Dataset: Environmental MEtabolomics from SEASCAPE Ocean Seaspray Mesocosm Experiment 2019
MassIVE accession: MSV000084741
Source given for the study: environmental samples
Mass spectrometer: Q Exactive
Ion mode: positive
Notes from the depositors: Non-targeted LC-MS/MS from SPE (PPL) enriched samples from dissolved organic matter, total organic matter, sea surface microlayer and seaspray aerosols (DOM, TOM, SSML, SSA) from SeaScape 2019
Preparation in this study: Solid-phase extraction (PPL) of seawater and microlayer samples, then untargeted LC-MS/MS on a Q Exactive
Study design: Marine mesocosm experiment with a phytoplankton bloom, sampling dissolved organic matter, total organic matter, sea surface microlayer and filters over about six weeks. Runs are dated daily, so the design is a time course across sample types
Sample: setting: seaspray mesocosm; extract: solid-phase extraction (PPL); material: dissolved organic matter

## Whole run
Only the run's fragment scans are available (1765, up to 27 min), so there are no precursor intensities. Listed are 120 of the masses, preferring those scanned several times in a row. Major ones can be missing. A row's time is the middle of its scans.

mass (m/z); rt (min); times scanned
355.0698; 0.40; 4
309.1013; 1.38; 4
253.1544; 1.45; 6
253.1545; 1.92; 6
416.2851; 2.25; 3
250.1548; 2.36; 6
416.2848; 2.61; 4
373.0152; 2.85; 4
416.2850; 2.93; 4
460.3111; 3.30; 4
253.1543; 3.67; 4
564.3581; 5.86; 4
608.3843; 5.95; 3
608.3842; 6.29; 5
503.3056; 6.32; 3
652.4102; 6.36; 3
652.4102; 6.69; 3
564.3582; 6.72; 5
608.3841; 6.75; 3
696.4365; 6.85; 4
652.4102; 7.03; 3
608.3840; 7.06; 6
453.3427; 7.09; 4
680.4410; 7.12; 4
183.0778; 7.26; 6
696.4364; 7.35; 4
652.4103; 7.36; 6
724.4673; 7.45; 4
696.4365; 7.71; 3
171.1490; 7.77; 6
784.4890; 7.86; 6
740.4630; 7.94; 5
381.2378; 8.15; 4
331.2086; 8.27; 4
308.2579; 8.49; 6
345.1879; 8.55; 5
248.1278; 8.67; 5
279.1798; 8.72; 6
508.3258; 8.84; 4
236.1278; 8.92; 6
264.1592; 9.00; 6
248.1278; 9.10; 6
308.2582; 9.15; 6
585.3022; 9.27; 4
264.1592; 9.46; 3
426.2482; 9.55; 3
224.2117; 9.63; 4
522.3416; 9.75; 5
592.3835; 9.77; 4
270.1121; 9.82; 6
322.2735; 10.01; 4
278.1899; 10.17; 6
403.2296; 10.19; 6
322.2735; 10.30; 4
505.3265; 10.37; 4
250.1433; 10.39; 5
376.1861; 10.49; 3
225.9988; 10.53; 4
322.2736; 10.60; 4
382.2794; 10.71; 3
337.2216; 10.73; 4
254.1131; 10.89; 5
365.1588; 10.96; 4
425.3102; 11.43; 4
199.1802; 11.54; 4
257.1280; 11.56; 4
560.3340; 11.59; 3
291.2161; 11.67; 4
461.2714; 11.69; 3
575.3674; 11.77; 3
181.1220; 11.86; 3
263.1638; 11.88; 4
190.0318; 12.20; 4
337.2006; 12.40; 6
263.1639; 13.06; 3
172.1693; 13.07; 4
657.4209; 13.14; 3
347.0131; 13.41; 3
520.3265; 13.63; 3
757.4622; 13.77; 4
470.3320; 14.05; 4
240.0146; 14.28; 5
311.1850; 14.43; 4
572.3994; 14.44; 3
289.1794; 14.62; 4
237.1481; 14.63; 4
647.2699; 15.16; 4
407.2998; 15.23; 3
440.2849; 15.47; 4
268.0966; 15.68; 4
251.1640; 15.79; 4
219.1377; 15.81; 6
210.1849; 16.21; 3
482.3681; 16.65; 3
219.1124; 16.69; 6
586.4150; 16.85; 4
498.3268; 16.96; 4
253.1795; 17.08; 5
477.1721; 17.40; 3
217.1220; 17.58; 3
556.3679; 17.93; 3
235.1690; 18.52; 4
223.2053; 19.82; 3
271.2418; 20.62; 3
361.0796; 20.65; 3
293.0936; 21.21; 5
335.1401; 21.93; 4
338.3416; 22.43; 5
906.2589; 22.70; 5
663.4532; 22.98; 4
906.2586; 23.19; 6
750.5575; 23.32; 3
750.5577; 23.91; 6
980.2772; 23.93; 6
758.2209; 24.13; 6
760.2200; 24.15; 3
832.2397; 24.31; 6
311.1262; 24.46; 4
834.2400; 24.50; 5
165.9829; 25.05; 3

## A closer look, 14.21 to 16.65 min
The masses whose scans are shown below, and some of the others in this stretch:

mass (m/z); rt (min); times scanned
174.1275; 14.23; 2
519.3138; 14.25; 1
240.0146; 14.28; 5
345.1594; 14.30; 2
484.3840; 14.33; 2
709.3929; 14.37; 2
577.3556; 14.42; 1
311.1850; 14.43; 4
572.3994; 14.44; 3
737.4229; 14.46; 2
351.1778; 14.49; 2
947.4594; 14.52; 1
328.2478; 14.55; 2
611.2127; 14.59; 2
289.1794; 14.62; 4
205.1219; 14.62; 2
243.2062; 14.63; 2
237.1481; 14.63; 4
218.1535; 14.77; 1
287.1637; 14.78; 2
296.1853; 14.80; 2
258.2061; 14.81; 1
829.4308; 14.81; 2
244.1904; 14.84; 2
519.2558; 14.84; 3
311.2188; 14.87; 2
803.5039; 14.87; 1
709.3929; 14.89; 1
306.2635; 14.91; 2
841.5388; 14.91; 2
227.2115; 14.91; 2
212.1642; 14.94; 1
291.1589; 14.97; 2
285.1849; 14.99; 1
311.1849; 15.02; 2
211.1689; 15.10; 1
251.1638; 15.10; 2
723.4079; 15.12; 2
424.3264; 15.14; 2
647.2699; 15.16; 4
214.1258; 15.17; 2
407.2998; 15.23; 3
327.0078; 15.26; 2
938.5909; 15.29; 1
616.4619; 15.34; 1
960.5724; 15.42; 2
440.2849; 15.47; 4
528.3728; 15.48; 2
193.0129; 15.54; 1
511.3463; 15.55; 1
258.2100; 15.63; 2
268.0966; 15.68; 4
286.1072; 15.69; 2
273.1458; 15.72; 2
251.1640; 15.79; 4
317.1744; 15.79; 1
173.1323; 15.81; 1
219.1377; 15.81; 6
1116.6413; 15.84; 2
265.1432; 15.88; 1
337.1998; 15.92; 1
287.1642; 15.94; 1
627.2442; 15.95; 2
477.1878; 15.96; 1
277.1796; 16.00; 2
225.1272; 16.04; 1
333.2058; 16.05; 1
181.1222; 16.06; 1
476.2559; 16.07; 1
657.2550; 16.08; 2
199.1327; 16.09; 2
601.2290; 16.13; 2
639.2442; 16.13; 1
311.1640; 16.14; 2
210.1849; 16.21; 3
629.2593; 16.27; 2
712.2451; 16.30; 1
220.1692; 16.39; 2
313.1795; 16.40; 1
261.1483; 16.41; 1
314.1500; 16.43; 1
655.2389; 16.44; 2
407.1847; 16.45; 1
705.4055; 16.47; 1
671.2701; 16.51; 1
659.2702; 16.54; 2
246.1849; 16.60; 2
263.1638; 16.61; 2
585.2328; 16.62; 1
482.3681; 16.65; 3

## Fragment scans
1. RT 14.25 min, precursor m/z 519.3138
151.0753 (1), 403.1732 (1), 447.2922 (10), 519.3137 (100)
Tentative composition C24H48NaO10+. (p = 0.62).
Peak formulas, by exact mass: 519.3137 C24H48NaO10+ precursor | 447.2922 C21H44NaO8+ | 151.0753 C9H11O2+

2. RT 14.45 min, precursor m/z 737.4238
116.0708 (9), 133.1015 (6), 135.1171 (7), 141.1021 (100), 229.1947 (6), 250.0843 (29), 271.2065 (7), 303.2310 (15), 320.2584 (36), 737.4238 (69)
By mass alone: 141.1021 C7H13N2O+, 135.1171 C10H15+, 116.0708 C5H10NO2+.

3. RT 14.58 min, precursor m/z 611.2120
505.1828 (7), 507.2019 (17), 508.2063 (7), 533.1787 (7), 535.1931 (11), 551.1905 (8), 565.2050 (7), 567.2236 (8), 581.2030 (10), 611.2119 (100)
Precursor loses CH2O2 to 565.2050, C2H4O2 to 551.1905.

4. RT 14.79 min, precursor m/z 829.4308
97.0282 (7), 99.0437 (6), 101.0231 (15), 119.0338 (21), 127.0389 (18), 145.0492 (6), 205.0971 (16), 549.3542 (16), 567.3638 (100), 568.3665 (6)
By mass alone: 145.0492 C6H9O4+, 127.0389 C6H7O3+, 119.0338 C4H7O4+, 101.0231 C4H5O3+, 99.0437 C5H7O2+, 97.0282 C5H5O2+.

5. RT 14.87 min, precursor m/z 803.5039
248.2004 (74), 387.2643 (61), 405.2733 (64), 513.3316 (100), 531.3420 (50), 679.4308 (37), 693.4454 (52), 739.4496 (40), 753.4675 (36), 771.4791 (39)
Precursor loses CH4O to 771.4791.

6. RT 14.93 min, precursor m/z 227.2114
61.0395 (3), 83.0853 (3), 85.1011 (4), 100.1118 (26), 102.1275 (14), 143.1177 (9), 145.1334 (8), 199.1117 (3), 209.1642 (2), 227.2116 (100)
Likely formula C13H26N2O ([M+H]+, ion C13H27N2O+). (p = 0.97).
Peak formulas, by exact mass: 227.2116 C13H27N2O+ precursor | 145.1334 C7H17N2O+ | 143.1177 C7H15N2O+ | 102.1275 C6H16N+ | 100.1118 C6H14N+ | 85.1011 C6H13+ | 83.0853 C6H11+
Possible structures for C13H26N2O [M+H]+ (probability): 0.09 1-cyclohexyl-3-(3-methylpentan-2-yl)urea, CCC(C)C(C)NC(=O)NC1CCCCC1 | 0.06 1-cyclohexyl-3-(3,3-dimethylbutan-2-yl)urea, CC(NC(=O)NC1CCCCC1)C(C)(C)C | 0.85 something else

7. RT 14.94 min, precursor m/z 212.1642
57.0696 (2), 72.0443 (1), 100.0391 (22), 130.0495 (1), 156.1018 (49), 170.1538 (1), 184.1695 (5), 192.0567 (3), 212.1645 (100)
Composition C12H22NO2+; not identified further. (p = 1.00).
Peak formulas, by exact mass: 212.1645 C12H22NO2+ precursor | 184.1695 C11H22NO+ | 156.1018 C8H14NO2+ | 100.0391 C4H6NO2+ | 57.0696 C4H9+

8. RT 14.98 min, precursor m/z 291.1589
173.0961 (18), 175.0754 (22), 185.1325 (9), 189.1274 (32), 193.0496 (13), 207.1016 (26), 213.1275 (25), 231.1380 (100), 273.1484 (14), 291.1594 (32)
Composition C17H23O4+; not identified further. (p = 0.99).
Peak formulas, by exact mass: 291.1594 C17H23O4+ precursor | 273.1484 C17H21O3+ | 231.1380 C15H19O2+ | 213.1275 C15H17O+ | 207.1016 C12H15O3+ | 193.0496 C10H9O4+ | 189.1274 C13H17O+ | 185.1325 C14H17+ | 175.0754 C11H11O2+ | 173.0961 C12H13O+

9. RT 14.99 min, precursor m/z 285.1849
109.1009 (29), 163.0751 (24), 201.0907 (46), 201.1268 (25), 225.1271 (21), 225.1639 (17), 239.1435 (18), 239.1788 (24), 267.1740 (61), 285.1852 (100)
Composition C19H25O2+; not identified further. (p = 0.98).
Peak formulas, by exact mass: 285.1852 C19H25O2+ precursor | 267.1740 C19H23O+ | 239.1788 C18H23+ | 239.1435 C17H19O+ | 225.1639 C17H21+ | 225.1271 C16H17O+ | 201.1268 C14H17O+ | 201.0907 C13H13O2+ | 163.0751 C10H11O2+ | 109.1009 C8H13+

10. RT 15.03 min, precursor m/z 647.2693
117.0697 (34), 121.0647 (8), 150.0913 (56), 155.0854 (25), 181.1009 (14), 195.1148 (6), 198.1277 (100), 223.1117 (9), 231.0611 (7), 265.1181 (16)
By mass alone: 155.0854 C12H11+, 150.0913 C9H12NO+, 121.0647 C8H9O+, 117.0697 C9H9+.

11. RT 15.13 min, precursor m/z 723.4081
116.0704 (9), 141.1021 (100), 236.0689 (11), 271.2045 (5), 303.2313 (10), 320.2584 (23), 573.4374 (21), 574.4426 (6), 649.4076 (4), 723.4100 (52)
By mass alone: 141.1021 C7H13N2O+, 116.0704 C5H10NO2+.

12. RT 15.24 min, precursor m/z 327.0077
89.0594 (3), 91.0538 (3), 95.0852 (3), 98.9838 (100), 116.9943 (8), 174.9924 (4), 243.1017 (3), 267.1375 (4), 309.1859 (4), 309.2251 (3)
Likely formula C9H18Cl3O4P ([M+H]+, ion C9H19Cl3O4P+). This scan alone may not settle the call. (p = 0.76).
Possible structures for C9H18Cl3O4P [M+H]+ (probability): 0.10 Tris(1-chloro-2-propyl)phosphate, CC(CCl)OP(=O)(OC(C)CCl)OC(C)CCl | 0.04 Tris(2-chloropropyl) phosphate, CC(Cl)COP(=O)(OCC(C)Cl)OCC(C)Cl | 0.86 something else

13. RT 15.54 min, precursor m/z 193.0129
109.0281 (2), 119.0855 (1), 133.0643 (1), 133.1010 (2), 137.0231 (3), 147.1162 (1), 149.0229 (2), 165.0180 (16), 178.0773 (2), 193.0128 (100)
Likely formula C9H4O5 ([M+H]+, ion C9H5O5+). (p = 0.79).
Peak formulas, by exact mass: 193.0128 C9H5O5+ precursor | 165.0180 C8H5O4+ | 149.0229 C8H5O3+ | 137.0231 C7H5O3+ | 109.0281 C6H5O2+

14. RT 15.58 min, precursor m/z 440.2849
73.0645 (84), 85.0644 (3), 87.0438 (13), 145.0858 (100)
Likely formula C20H38O9 ([M+NH4]+, ion C20H42NO9+). (p = 0.79).
Peak formulas, by exact mass: 145.0858 C7H13O3+ | 87.0438 C4H7O2+ | 73.0645 C4H9O+

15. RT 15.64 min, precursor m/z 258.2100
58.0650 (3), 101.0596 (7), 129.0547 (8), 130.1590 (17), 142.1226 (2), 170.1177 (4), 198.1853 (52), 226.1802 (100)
No confident match or formula.

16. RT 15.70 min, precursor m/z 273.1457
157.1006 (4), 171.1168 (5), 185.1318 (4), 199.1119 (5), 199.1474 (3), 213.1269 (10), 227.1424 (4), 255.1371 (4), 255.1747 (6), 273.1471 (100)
Likely formula C15H22O3 ([M+Na]+, ion C15H22NaO3+). (p = 0.78).
Peak formulas, by exact mass: 273.1471 C15H22NaO3+ precursor | 213.1269 C15H17O+ | 199.1474 C15H19+ | 199.1119 C14H15O+ | 185.1318 C14H17+ | 171.1168 C13H15+ | 157.1006 C12H13+

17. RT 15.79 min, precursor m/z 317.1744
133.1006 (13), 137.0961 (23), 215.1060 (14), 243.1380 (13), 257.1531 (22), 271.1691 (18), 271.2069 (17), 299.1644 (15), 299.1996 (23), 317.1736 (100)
Composition C19H25O4+; not identified further. (p = 0.99).
Peak formulas, by exact mass: 317.1736 C19H25O4+ precursor | 299.1644 C19H23O3+ | 271.1691 C18H23O2+ | 257.1531 C17H21O2+ | 243.1380 C16H19O2+ | 215.1060 C14H15O2+ | 137.0961 C9H13O+ | 133.1006 C10H13+
Possible structures for C19H24O4 [M+H]+ (probability): 0.07 gibberellin A9, C=C1CC23CC1CCC2C12CCCC(C)(C(=O)O1)C2C3C(=O)O | 0.05 CC12CCC3C(CC(=O)C4=CC(=O)CCC43C)C1CC(=O)OC2 | 0.88 something else

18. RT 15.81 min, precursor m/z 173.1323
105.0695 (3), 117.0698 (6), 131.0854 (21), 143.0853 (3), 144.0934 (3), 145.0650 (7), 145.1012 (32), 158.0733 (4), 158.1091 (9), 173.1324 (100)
Composition C13H17+; not identified further. (p = 1.00).
Peak formulas, by exact mass: 173.1324 C13H17+ precursor | 158.1091 C12H14+• | 145.1012 C11H13+ | 144.0934 C11H12+• | 143.0853 C11H11+ | 131.0854 C10H11+ | 117.0698 C9H9+ | 105.0695 C8H9+

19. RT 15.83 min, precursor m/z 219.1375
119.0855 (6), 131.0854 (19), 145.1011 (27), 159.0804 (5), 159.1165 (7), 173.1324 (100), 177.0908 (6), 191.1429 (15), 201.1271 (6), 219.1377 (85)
Composition C14H19O2+; not identified further. (p = 1.00).
Peak formulas, by exact mass: 219.1377 C14H19O2+ precursor | 201.1271 C14H17O+ | 191.1429 C13H19O+ | 177.0908 C11H13O2+ | 173.1324 C13H17+ | 159.1165 C12H15+ | 159.0804 C11H11O+ | 145.1011 C11H13+ | 131.0854 C10H11+ | 119.0855 C9H11+

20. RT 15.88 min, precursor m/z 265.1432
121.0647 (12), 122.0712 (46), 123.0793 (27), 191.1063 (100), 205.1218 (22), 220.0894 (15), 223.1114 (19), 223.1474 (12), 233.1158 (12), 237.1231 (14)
Composition C15H21O4+; not identified further. (p = 0.97).
Peak formulas, by exact mass: 233.1158 C14H17O3+ | 205.1218 C13H17O2+ | 191.1063 C12H15O2+ | 123.0793 C8H11O+ | 121.0647 C8H9O+

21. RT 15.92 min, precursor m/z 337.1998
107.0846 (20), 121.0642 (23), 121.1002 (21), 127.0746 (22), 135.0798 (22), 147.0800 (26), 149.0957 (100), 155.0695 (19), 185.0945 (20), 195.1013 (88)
Tentative composition C19H29O5+. This scan alone may not settle the call. (p = 0.85).
Peak formulas, by exact mass: 195.1013 C11H15O3+ | 155.0695 C8H11O3+ | 149.0957 C10H13O+ | 147.0800 C10H11O+ | 135.0798 C9H11O+ | 127.0746 C7H11O2+ | 121.1002 C9H13+ | 121.0642 C8H9O+ | 107.0846 C8H11+

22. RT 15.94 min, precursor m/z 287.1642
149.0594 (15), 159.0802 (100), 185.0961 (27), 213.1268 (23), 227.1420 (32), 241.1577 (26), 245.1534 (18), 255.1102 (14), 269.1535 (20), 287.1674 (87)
Composition C18H23O3+; not identified further. (p = 1.00).
Peak formulas, by exact mass: 269.1535 C18H21O2+ | 245.1534 C16H21O2+ | 241.1577 C17H21O+ | 227.1420 C16H19O+ | 213.1268 C15H17O+ | 185.0961 C13H13O+ | 159.0802 C11H11O+ | 149.0594 C9H9O2+

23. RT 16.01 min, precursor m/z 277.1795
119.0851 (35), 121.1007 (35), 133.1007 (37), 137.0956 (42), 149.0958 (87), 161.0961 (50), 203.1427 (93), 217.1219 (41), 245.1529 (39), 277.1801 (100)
Composition C17H25O3+; not identified further. (p = 1.00).
Peak formulas, by exact mass: 277.1801 C17H25O3+ precursor | 245.1529 C16H21O2+ | 217.1219 C14H17O2+ | 203.1427 C14H19O+ | 161.0961 C11H13O+ | 149.0958 C10H13O+ | 137.0956 C9H13O+ | 133.1007 C10H13+ | 121.1007 C9H13+ | 119.0851 C9H11+

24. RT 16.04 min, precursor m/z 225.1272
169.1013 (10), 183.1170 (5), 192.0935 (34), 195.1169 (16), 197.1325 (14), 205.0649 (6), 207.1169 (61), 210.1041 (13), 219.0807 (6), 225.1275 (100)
Composition C16H17O+; not identified further. (p = 0.99).
Peak formulas, by exact mass: 225.1275 C16H17O+ precursor | 210.1041 C15H14O+• | 207.1169 C16H15+ | 197.1325 C15H17+ | 195.1169 C15H15+ | 192.0935 C15H12+• | 183.1170 C14H15+ | 169.1013 C13H13+

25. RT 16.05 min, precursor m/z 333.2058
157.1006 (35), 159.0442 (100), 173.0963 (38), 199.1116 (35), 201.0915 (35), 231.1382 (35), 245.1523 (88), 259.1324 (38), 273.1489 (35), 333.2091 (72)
Likely formula C20H28O4 ([M+H]+, ion C20H29O4+). (p = 1.00).
Peak formulas, by exact mass: 333.2091 C20H29O4+ precursor | 273.1489 C17H21O3+ | 259.1324 C16H19O3+ | 245.1523 C16H21O2+ | 231.1382 C15H19O2+ | 201.0915 C13H13O2+ | 199.1116 C14H15O+ | 173.0963 C12H13O+ | 159.0442 C10H7O2+ | 157.1006 C12H13+
Possible structures for C20H28O4 [M+H]+ (probability): 0.46 Carnosic acid, CC(C)c1cc2c(c(O)c1O)C1(C(=O)O)CCCC(C)(C)C1CC2 | 0.09 COC1C2=C(C(=O)C(=O)C(C(C)C)=C2O)C2(C)CCCC(C)(C)C12 | 0.03 COC(=O)C1(C)CCCC2(C)C3=CC(=O)OC(C(C)C)C3=CCC12 | 0.42 something else

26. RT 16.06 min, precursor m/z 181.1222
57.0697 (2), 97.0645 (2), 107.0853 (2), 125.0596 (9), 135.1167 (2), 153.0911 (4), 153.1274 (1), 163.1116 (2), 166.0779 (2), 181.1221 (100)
Composition C11H17O2+; not identified further. (p = 1.00).
Peak formulas, by exact mass: 181.1221 C11H17O2+ precursor | 163.1116 C11H15O+ | 153.1274 C10H17O+ | 153.0911 C9H13O2+ | 135.1167 C10H15+ | 125.0596 C7H9O2+ | 107.0853 C8H11+ | 97.0645 C6H9O+ | 57.0697 C4H9+

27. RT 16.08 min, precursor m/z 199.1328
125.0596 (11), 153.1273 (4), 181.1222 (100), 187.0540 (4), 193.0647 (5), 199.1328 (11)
Composition C11H19O3+; not identified further. (p = 1.00).
Peak formulas, by exact mass: 199.1328 C11H19O3+ precursor | 181.1222 C11H17O2+ | 125.0596 C7H9O2+

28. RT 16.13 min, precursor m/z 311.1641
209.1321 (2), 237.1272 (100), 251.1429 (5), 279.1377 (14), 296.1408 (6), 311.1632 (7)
Composition C20H23O3+; not identified further. (p = 1.00).
Peak formulas, by exact mass: 311.1632 C20H23O3+ precursor | 279.1377 C19H19O2+ | 251.1429 C18H19O+ | 237.1272 C17H17O+

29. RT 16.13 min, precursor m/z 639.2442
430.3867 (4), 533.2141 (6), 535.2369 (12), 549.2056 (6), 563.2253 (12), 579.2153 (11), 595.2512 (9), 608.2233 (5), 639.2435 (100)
Tentative composition C35H35N4O8+.

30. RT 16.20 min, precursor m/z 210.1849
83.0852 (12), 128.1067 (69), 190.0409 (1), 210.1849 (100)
Likely formula C13H23NO ([M+H]+, ion C13H24NO+). (p = 0.89).
Peak formulas, by exact mass: 210.1849 C13H24NO+ precursor | 128.1067 C7H14NO+ | 83.0852 C6H11+
Possible structures for C13H23NO [M+H]+ (probability): 0.08 N,N-dicyclohexylformamide, O=CN(C1CCCCC1)C1CCCCC1 | 0.07 N-cyclohexylcyclohexanecarboxamide, O=C(NC1CCCCC1)C1CCCCC1 | 0.85 something else

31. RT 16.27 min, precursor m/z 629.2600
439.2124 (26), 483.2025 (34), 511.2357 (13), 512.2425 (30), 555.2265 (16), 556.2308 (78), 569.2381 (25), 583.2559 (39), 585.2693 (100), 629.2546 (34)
Likely formula C34H36N4O8 ([M+H]+, ion C34H37N4O8+). (p = 0.95). Class: Tetrapyrroles and derivatives.
Peak formulas, by exact mass: 629.2546 C34H37N4O8+ precursor | 585.2693 C33H37N4O6+ | 569.2381 C32H33N4O6+ | 556.2308 C33H34NO7+ | 512.2425 C32H34NO5+ | 511.2357 C32H33NO5+• | 483.2025 C28H27N4O4+ | 439.2124 C27H27N4O2+

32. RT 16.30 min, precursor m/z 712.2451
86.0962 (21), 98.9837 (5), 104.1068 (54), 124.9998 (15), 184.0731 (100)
By mass alone: 104.1068 C5H14NO+, 86.0962 C5H12N+.

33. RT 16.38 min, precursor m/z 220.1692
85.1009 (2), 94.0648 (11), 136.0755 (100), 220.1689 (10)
Likely formula C14H21NO ([M+H]+, ion C14H22NO+). (p = 0.98).
Peak formulas, by exact mass: 220.1689 C14H22NO+ precursor | 136.0755 C8H10NO+ | 94.0648 C6H8N+

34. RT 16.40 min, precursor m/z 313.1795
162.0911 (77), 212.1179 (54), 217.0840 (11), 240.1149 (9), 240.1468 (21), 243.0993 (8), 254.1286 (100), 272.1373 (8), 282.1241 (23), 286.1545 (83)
Composition C20H25O3+; not identified further. This scan alone may not settle the call.

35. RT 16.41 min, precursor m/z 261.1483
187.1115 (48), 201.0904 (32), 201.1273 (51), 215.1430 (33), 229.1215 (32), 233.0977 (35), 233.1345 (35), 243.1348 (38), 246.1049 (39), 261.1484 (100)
Composition C16H21O3+; not identified further. (p = 0.99).
Peak formulas, by exact mass: 261.1484 C16H21O3+ precursor | 229.1215 C15H17O2+ | 215.1430 C15H19O+ | 201.1273 C14H17O+ | 201.0904 C13H13O2+ | 187.1115 C13H15O+

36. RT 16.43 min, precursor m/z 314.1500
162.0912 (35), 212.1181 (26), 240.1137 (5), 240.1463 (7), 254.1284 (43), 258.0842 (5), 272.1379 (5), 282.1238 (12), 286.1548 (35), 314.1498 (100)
Likely formula C17H19N3O3 ([M+H]+, ion C17H20N3O3+). (p = 0.76).
Peak formulas, by exact mass: 314.1498 C17H20N3O3+ precursor | 286.1548 C16H20N3O2+ | 282.1238 C16H16N3O2+ | 272.1379 C15H18N3O2+ | 254.1284 C15H16N3O+ | 240.1137 C16H16O2+• | 212.1181 C13H14N3+ | 162.0912 C10H12NO+

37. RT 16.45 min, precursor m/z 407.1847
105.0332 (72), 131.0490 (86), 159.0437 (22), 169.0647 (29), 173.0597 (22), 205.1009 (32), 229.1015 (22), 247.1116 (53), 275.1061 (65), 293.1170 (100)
Likely formula C25H26O5 ([M+H]+, ion C25H27O5+). (p = 0.77).
Peak formulas, by exact mass: 293.1170 C19H17O3+ | 275.1061 C19H15O2+ | 247.1116 C18H15O+ | 229.1015 C18H13+ | 205.1009 C16H13+ | 173.0597 C11H9O2+ | 169.0647 C12H9O+ | 159.0437 C10H7O2+ | 131.0490 C9H7O+ | 105.0332 C7H5O+

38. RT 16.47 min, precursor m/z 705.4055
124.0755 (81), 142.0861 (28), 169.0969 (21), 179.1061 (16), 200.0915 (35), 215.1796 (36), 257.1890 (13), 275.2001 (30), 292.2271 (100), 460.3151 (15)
By mass alone: 169.0969 C8H13N2O2+, 142.0861 C7H12NO2+, 124.0755 C7H10NO+.

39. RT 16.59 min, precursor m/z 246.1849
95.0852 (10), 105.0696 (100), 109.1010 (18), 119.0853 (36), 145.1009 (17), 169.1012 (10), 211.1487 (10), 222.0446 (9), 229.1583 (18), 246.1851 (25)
Composition C16H24NO+; not identified further. (p = 1.00).
Peak formulas, by exact mass: 246.1851 C16H24NO+ precursor | 229.1583 C16H21O+ | 211.1487 C16H19+ | 169.1012 C13H13+ | 145.1009 C11H13+ | 119.0853 C9H11+ | 109.1010 C8H13+ | 105.0696 C8H9+ | 95.0852 C7H11+

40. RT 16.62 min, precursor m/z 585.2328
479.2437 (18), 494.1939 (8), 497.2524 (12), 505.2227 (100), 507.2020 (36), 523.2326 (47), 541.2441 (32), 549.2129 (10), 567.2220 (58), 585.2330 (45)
Tentative composition C32H33N4O7+. (p = 0.51).
Peak formulas, by exact mass: 585.2330 C32H33N4O7+ precursor | 567.2220 C32H31N4O6+ | 549.2129 C32H29N4O5+ | 541.2441 C31H33N4O5+ | 523.2326 C31H31N4O4+ | 507.2020 C30H27N4O4+ | 505.2227 C31H29N4O3+ | 497.2524 C30H33N4O3+ | 479.2437 C30H31N4O2+

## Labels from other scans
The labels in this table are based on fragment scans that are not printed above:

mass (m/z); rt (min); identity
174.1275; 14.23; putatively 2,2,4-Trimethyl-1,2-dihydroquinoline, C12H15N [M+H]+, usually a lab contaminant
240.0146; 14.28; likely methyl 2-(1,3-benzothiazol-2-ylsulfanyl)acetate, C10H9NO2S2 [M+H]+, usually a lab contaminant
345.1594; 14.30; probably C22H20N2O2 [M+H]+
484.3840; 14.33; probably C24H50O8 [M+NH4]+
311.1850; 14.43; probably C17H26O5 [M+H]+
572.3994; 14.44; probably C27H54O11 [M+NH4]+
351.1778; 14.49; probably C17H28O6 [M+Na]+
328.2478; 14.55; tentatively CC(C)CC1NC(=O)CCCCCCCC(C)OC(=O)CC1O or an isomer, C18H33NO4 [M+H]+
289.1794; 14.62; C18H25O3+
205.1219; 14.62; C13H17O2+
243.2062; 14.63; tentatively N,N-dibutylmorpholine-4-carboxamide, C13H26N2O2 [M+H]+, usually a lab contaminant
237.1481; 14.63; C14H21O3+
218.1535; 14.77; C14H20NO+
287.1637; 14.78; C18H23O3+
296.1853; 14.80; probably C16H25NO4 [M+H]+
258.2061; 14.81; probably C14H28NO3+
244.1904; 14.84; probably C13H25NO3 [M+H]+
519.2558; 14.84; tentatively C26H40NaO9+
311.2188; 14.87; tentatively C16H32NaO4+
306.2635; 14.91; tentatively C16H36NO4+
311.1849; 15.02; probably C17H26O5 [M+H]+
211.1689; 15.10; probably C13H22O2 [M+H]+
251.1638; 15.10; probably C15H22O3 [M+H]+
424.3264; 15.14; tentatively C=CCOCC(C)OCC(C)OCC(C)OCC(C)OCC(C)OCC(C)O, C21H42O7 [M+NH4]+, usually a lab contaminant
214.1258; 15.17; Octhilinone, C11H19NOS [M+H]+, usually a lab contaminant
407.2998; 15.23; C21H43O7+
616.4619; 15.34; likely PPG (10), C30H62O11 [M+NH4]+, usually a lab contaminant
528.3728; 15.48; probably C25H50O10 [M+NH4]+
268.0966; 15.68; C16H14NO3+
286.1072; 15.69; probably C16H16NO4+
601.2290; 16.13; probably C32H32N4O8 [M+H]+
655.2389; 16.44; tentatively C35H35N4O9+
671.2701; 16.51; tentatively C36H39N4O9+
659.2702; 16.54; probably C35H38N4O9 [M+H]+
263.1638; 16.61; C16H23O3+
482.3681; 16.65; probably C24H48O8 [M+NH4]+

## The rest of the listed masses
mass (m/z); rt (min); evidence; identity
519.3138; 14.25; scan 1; tentatively C24H48NaO10+
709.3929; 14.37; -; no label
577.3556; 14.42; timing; probably [M+Na]+ of the molecule that gives 572.3994 (C27H54O11)
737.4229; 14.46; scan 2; no label
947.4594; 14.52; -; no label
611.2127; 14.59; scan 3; no label
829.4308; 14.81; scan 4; no label
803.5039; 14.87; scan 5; no label
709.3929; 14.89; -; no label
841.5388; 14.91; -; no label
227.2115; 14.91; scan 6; probably C13H26N2O [M+H]+
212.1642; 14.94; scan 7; C12H22NO2+
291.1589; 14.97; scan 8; C17H23O4+
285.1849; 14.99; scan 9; C19H25O2+
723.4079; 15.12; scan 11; no label
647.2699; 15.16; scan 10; no label
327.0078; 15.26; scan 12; probably C9H18Cl3O4P [M+H]+
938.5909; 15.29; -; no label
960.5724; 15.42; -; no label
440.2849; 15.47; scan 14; probably C20H38O9 [M+NH4]+
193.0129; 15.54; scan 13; probably C9H4O5 [M+H]+
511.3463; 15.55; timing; probably [M+H]+ of the molecule that gives 528.3728 (C25H50O10)
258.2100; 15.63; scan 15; no label
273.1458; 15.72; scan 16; probably C15H22O3 [M+Na]+
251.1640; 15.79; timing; probably [M+H]+ of the molecule that gives 273.1458 (C15H22O3)
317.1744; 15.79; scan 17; C19H25O4+
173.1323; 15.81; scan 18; C13H17+
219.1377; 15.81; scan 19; C14H19O2+
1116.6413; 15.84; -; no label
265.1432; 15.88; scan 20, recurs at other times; C15H21O4+ (perhaps background, or a peak's tail)
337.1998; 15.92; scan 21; tentatively C19H29O5+
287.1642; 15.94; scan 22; C18H23O3+
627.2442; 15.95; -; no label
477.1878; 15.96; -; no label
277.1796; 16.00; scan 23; C17H25O3+
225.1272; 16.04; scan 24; C16H17O+
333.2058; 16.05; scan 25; probably C20H28O4 [M+H]+
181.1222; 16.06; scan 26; C11H17O2+
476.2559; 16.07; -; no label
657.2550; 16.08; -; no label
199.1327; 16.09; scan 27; C11H19O3+
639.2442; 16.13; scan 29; tentatively C35H35N4O8+
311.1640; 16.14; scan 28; C20H23O3+
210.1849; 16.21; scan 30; probably C13H23NO [M+H]+
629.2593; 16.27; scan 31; probably C34H36N4O8 [M+H]+
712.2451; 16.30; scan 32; no label
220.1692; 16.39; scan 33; probably C14H21NO [M+H]+
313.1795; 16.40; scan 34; probably C20H25O3+
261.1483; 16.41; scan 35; C16H21O3+
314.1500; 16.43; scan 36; probably C17H19N3O3 [M+H]+
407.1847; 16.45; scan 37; probably C25H26O5 [M+H]+
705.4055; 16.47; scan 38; no label
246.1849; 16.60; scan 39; C16H24NO+
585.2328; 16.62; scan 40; tentatively C32H33N4O7+

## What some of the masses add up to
- At 14.44 min, 2 masses probably come from one molecule, C27H54O11: 572.3994 [M+NH4]+ and 577.3556 [M+Na]+.
- At 15.48 min, 2 masses probably come from one molecule, C25H50O10: 528.3728 [M+NH4]+ and 511.3463 [M+H]+.
- At 15.72 min, 2 masses probably come from one molecule, C15H22O3: 273.1458 [M+Na]+ and 251.1640 [M+H]+.